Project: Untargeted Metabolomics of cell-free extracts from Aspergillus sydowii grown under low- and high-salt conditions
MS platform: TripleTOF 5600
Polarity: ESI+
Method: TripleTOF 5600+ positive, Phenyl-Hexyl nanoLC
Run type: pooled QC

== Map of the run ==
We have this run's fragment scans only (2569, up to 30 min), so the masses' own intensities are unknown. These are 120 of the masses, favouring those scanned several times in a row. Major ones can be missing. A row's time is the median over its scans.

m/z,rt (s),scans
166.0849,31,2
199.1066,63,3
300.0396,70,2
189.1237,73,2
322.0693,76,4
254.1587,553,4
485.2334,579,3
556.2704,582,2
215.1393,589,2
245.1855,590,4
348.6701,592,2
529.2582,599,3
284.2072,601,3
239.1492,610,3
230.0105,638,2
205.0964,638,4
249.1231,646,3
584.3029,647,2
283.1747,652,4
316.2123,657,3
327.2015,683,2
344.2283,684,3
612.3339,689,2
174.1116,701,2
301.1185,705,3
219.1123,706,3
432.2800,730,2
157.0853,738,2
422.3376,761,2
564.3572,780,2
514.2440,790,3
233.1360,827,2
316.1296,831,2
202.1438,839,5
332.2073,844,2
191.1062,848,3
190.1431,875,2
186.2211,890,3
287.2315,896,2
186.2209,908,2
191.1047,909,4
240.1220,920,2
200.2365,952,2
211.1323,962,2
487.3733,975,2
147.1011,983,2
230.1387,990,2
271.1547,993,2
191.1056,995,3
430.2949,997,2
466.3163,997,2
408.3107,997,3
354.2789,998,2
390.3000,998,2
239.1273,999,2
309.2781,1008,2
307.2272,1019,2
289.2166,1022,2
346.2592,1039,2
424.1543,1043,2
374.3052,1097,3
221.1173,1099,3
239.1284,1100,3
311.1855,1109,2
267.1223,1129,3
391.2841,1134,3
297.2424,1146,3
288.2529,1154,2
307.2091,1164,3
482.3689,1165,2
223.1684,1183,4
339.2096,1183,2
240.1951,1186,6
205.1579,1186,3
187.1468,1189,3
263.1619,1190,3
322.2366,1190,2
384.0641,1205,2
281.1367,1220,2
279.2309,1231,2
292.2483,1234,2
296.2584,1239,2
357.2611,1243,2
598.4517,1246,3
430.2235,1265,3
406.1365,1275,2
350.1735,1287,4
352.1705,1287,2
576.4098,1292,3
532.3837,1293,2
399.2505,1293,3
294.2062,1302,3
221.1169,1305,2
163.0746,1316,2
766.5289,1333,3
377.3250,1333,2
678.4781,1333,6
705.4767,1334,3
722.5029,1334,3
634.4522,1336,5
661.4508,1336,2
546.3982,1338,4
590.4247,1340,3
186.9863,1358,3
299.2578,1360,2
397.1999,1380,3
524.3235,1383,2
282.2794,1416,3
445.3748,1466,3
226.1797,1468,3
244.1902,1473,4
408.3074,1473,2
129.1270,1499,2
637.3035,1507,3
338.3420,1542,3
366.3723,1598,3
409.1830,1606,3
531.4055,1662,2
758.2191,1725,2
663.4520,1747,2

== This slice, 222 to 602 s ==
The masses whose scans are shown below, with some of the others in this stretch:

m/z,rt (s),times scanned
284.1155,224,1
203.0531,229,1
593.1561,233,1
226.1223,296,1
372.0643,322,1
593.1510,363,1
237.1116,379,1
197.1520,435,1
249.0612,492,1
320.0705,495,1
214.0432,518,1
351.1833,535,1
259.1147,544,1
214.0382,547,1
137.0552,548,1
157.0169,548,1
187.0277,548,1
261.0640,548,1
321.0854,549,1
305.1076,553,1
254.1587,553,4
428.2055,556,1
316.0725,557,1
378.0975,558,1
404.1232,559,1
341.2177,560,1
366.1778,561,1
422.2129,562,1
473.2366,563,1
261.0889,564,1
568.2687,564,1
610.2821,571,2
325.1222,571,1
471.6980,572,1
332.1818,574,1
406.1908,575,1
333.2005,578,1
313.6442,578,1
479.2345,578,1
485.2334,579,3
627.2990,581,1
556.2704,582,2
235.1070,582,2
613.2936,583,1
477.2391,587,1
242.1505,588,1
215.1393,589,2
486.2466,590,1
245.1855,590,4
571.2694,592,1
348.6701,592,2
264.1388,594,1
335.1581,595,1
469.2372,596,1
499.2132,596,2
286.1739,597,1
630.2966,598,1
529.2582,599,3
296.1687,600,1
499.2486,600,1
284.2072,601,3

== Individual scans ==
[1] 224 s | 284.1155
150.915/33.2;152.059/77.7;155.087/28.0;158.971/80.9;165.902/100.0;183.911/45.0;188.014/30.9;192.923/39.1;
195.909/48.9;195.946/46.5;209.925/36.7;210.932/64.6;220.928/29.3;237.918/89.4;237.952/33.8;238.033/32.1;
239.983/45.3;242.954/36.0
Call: Fragments with one fitting formula: 155.087 C12H11+. No formula scored well. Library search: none.

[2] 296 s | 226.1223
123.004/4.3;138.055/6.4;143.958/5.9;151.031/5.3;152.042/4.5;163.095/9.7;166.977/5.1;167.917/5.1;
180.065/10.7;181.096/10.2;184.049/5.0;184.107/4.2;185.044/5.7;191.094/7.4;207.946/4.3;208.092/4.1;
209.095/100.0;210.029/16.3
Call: Tentative composition C15H16NO+.
Peaks: 209.095 C15H13O+ (loss of NH3)

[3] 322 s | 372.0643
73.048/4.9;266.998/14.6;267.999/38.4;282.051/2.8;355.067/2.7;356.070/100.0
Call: Tentative formulas, best first: C17H14N3O5S+, score 0.50. If right, neutral C17H13N3O5S, [M+H]+. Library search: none.

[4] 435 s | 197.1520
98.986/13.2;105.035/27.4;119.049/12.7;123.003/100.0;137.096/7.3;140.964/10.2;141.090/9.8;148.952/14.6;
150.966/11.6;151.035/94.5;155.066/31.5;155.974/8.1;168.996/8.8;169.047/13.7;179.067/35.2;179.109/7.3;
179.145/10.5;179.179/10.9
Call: No formula scored well. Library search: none.

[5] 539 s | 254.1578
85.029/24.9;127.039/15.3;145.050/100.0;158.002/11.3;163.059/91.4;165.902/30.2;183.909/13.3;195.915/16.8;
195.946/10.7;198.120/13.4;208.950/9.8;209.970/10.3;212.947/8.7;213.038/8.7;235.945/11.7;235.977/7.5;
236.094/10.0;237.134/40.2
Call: Likely formula C10H20O6 ([M+NH4]+, ion C10H24NO6+). Some main peaks are unassigned, so the spectrum may be mixed.

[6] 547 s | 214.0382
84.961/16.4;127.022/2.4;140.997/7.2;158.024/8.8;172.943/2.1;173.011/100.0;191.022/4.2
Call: Tentative formulas, best first: C8H9ClN3O2+, score 0.64. If right, neutral C8H8ClN3O2, [M+H]+. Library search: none.

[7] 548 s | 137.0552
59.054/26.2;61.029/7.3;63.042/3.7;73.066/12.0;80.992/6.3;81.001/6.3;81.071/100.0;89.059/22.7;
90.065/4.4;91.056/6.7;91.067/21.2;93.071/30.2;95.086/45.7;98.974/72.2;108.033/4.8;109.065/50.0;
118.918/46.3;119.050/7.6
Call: Fragments with one fitting formula: 89.059 C4H9O2+, 61.029 C2H5O2+. Possible markers: 89.059 (polyethylene glycol unit). No formula scored well. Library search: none.

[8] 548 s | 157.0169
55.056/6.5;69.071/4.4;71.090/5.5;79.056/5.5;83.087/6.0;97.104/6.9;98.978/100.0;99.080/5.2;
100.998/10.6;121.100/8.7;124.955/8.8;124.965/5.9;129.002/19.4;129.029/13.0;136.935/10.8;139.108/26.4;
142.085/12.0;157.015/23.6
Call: No formula scored well. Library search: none.

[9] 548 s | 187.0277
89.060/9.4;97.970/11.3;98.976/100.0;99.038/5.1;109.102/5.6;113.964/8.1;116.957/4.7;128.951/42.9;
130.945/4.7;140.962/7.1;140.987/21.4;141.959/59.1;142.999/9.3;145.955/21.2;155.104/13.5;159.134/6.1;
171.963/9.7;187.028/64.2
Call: Reads as inorganic or metal-containing ion.

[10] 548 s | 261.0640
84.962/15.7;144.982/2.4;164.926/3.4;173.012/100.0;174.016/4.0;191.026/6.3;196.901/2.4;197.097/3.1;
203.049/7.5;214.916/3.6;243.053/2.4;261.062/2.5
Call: Tentative formulas, best first: C8H13N4O4S+, score 0.08. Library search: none.

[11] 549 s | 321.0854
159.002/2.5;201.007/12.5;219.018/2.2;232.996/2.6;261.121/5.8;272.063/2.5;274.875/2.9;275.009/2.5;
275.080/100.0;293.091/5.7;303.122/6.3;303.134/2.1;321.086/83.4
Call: Mass differences fit CH2O2 to 275.080. Tentative formulas, best first: C10H17N4O6S+, score 0.11. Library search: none.

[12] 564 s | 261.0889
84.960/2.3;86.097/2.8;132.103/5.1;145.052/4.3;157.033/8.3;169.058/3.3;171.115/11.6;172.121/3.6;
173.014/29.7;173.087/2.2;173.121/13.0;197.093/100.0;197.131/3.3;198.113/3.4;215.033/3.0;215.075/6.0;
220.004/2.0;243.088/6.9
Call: Tentative formulas, best first: C10H17N2O4S+, score 0.24. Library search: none.

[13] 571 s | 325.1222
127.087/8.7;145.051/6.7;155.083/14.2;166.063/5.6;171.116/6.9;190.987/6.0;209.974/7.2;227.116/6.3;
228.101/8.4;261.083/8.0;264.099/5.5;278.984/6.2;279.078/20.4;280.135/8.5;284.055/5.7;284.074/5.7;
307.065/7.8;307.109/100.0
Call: Tentative formulas, best first: C15H21N2O4S+, score 0.09. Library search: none.

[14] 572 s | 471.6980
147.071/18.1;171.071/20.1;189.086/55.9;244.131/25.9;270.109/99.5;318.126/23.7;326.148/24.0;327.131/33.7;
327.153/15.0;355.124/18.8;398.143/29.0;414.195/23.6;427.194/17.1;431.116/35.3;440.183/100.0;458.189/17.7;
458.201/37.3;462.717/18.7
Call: No formula scored well. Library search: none.

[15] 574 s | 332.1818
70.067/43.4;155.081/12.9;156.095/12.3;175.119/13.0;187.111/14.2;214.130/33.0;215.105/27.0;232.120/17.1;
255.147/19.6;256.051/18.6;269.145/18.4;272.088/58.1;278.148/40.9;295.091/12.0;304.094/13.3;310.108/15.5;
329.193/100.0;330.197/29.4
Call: Tentative composition C14H26N3O6+. The call may need more than this one scan.

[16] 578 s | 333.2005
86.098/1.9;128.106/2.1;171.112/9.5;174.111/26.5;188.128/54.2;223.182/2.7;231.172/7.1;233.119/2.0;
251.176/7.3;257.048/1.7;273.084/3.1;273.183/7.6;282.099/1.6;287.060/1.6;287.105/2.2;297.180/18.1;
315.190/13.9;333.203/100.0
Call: Likely formula C15H28N2O6 ([M+H]+, ion C15H29N2O6+). A better scan would help confirm this.
Peaks: 333.203 precursor; 315.190 C15H27N2O5+ (loss of H2O); 297.180 C15H25N2O4+ (loss of 2 H2O); 273.183 C13H25N2O4+ (loss of C2H4O2); 251.176 C14H23N2O2+; 231.172 C11H23N2O3+; 223.182 C13H23N2O+; 188.128 C9H18NO3+; 174.111 C8H16NO3+; 171.112 C8H15N2O2+

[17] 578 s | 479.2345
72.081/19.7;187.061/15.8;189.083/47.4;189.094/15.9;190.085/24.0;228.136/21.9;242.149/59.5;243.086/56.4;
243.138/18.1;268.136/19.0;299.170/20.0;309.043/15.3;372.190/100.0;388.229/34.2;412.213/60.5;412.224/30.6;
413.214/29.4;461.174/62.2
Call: Mass differences fit C6H12O6 to 299.170. Fragments with one fitting formula: 72.081 C4H10N+. No formula scored well. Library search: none.

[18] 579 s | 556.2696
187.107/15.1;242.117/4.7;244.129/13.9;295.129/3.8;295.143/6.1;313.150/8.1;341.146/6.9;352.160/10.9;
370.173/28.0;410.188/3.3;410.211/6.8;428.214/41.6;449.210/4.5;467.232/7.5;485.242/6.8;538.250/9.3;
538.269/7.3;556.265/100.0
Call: Mass differences fit C6H10O4 to 410.211. No formula scored well. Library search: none.

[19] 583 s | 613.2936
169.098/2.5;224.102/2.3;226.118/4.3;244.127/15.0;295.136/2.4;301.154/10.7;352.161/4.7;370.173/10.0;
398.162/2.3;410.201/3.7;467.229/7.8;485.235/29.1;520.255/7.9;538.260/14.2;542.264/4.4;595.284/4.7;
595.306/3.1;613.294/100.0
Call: Likely formula C25H40N8O10 ([M+H]+, ion C25H41N8O10+).
Peaks: 613.294 precursor; 595.284 C25H39N8O9+ (loss of H2O); 538.260 C23H36N7O8+ (loss of C2H5NO2); 520.255 C23H34N7O7+ (loss of C2H7NO3); 169.098 C8H13N2O2+

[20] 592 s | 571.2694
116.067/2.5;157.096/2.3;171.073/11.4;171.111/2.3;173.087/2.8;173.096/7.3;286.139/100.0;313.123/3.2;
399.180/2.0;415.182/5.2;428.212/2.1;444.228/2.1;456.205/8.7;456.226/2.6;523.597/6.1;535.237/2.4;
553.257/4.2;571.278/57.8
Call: The ion at 286.139 would be the monomer if this is a proton-bound dimer. No formula scored well. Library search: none.

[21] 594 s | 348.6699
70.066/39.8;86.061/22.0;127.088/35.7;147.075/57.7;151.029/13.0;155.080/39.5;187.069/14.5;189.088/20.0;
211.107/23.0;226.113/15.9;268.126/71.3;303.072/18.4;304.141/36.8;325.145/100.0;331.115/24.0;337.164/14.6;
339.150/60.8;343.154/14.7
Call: Fragments with one fitting formula: 147.075 C5H11N2O3+, 86.061 C4H8NO+, 70.066 C4H8N+. Possible markers: 70.066 (proline immonium). No formula scored well. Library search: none.

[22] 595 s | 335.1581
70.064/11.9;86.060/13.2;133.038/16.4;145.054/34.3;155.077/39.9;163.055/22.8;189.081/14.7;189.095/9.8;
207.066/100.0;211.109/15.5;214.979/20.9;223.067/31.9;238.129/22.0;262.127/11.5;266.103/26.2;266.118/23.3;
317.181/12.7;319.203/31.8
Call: Fragments with one fitting formula: 86.060 C4H8NO+, 70.064 C4H8N+. No formula scored well. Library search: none.

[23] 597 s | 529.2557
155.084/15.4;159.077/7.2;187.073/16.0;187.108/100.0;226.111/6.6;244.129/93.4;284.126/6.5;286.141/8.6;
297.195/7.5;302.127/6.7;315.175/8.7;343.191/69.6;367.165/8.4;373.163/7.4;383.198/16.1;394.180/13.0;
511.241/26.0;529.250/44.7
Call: Likely formula C22H36N6O9 ([M+H]+, ion C22H37N6O9+). A better scan would help confirm this.
Peaks: 394.180 C15H28N3O9+; 286.141 C12H20N3O5+; 284.126 C12H18N3O5+; 244.129 C10H18N3O4+; 187.108 C8H15N2O3+; 159.077 C6H11N2O3+
Possible structures for C22H36N6O9 [M+H]+ (probability): CC(NC(=O)C1CCCN1C(=O)CNC(=O)C(NC(=O)C(CCC(=O)O)NC(=O)CN)C(C)C)C(=O)O (in silico) (11%); not listed (89%)

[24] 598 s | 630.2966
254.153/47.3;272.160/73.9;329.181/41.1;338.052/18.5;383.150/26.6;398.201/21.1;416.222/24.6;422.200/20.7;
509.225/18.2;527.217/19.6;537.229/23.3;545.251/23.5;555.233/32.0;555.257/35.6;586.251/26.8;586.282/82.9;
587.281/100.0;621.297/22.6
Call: No formula scored well. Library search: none.

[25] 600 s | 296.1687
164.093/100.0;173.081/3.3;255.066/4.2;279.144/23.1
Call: Mass differences fit NH3 to 279.144. Tentative formulas, best first: C12H26NO7+, score 0.81. If right, neutral C12H22O7, [M+NH4]+. If C12H26NO7+: fragment formulas: 279.144 C12H23O7+, 164.093 C6H14NO4+. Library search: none.

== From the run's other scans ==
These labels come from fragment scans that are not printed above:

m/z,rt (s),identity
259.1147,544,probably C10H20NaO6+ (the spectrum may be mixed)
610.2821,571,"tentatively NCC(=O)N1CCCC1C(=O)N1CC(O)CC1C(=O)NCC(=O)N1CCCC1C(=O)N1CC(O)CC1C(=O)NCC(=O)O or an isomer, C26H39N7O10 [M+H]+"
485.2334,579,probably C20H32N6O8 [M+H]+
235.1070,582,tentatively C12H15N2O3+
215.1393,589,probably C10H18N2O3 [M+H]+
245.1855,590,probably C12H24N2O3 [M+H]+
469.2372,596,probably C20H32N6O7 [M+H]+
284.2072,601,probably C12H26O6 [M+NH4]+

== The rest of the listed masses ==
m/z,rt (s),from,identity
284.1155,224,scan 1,not assigned
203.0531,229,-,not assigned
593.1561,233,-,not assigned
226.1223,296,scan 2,tentatively C15H16NO+
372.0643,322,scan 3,not assigned
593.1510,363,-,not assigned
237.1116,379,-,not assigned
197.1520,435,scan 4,not assigned
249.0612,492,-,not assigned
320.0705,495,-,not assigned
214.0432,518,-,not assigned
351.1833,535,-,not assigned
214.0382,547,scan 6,not assigned
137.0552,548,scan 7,not assigned
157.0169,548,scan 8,not assigned
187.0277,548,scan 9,probably an inorganic or metal-containing ion
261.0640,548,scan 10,not assigned
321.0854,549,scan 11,not assigned
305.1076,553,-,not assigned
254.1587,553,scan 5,probably C10H20O6 [M+NH4]+ (the spectrum may be mixed)
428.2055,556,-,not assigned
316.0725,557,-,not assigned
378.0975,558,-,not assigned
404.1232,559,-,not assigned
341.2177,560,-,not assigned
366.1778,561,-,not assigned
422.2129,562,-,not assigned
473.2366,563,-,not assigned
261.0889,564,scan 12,not assigned
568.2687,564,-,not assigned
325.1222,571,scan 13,not assigned
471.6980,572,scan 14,not assigned
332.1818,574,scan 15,tentatively C14H26N3O6+
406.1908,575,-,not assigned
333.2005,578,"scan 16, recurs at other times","probably C15H28N2O6 [M+H]+ (perhaps background, or a peak's tail)"
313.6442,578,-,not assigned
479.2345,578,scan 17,not assigned
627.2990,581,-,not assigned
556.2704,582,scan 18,not assigned
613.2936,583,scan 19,probably C25H40N8O10 [M+H]+
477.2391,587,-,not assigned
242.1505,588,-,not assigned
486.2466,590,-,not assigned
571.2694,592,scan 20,not assigned
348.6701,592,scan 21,not assigned
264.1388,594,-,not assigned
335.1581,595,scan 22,not assigned
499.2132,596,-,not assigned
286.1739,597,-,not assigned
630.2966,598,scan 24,not assigned
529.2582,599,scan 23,probably C22H36N6O9 [M+H]+
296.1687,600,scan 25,not assigned
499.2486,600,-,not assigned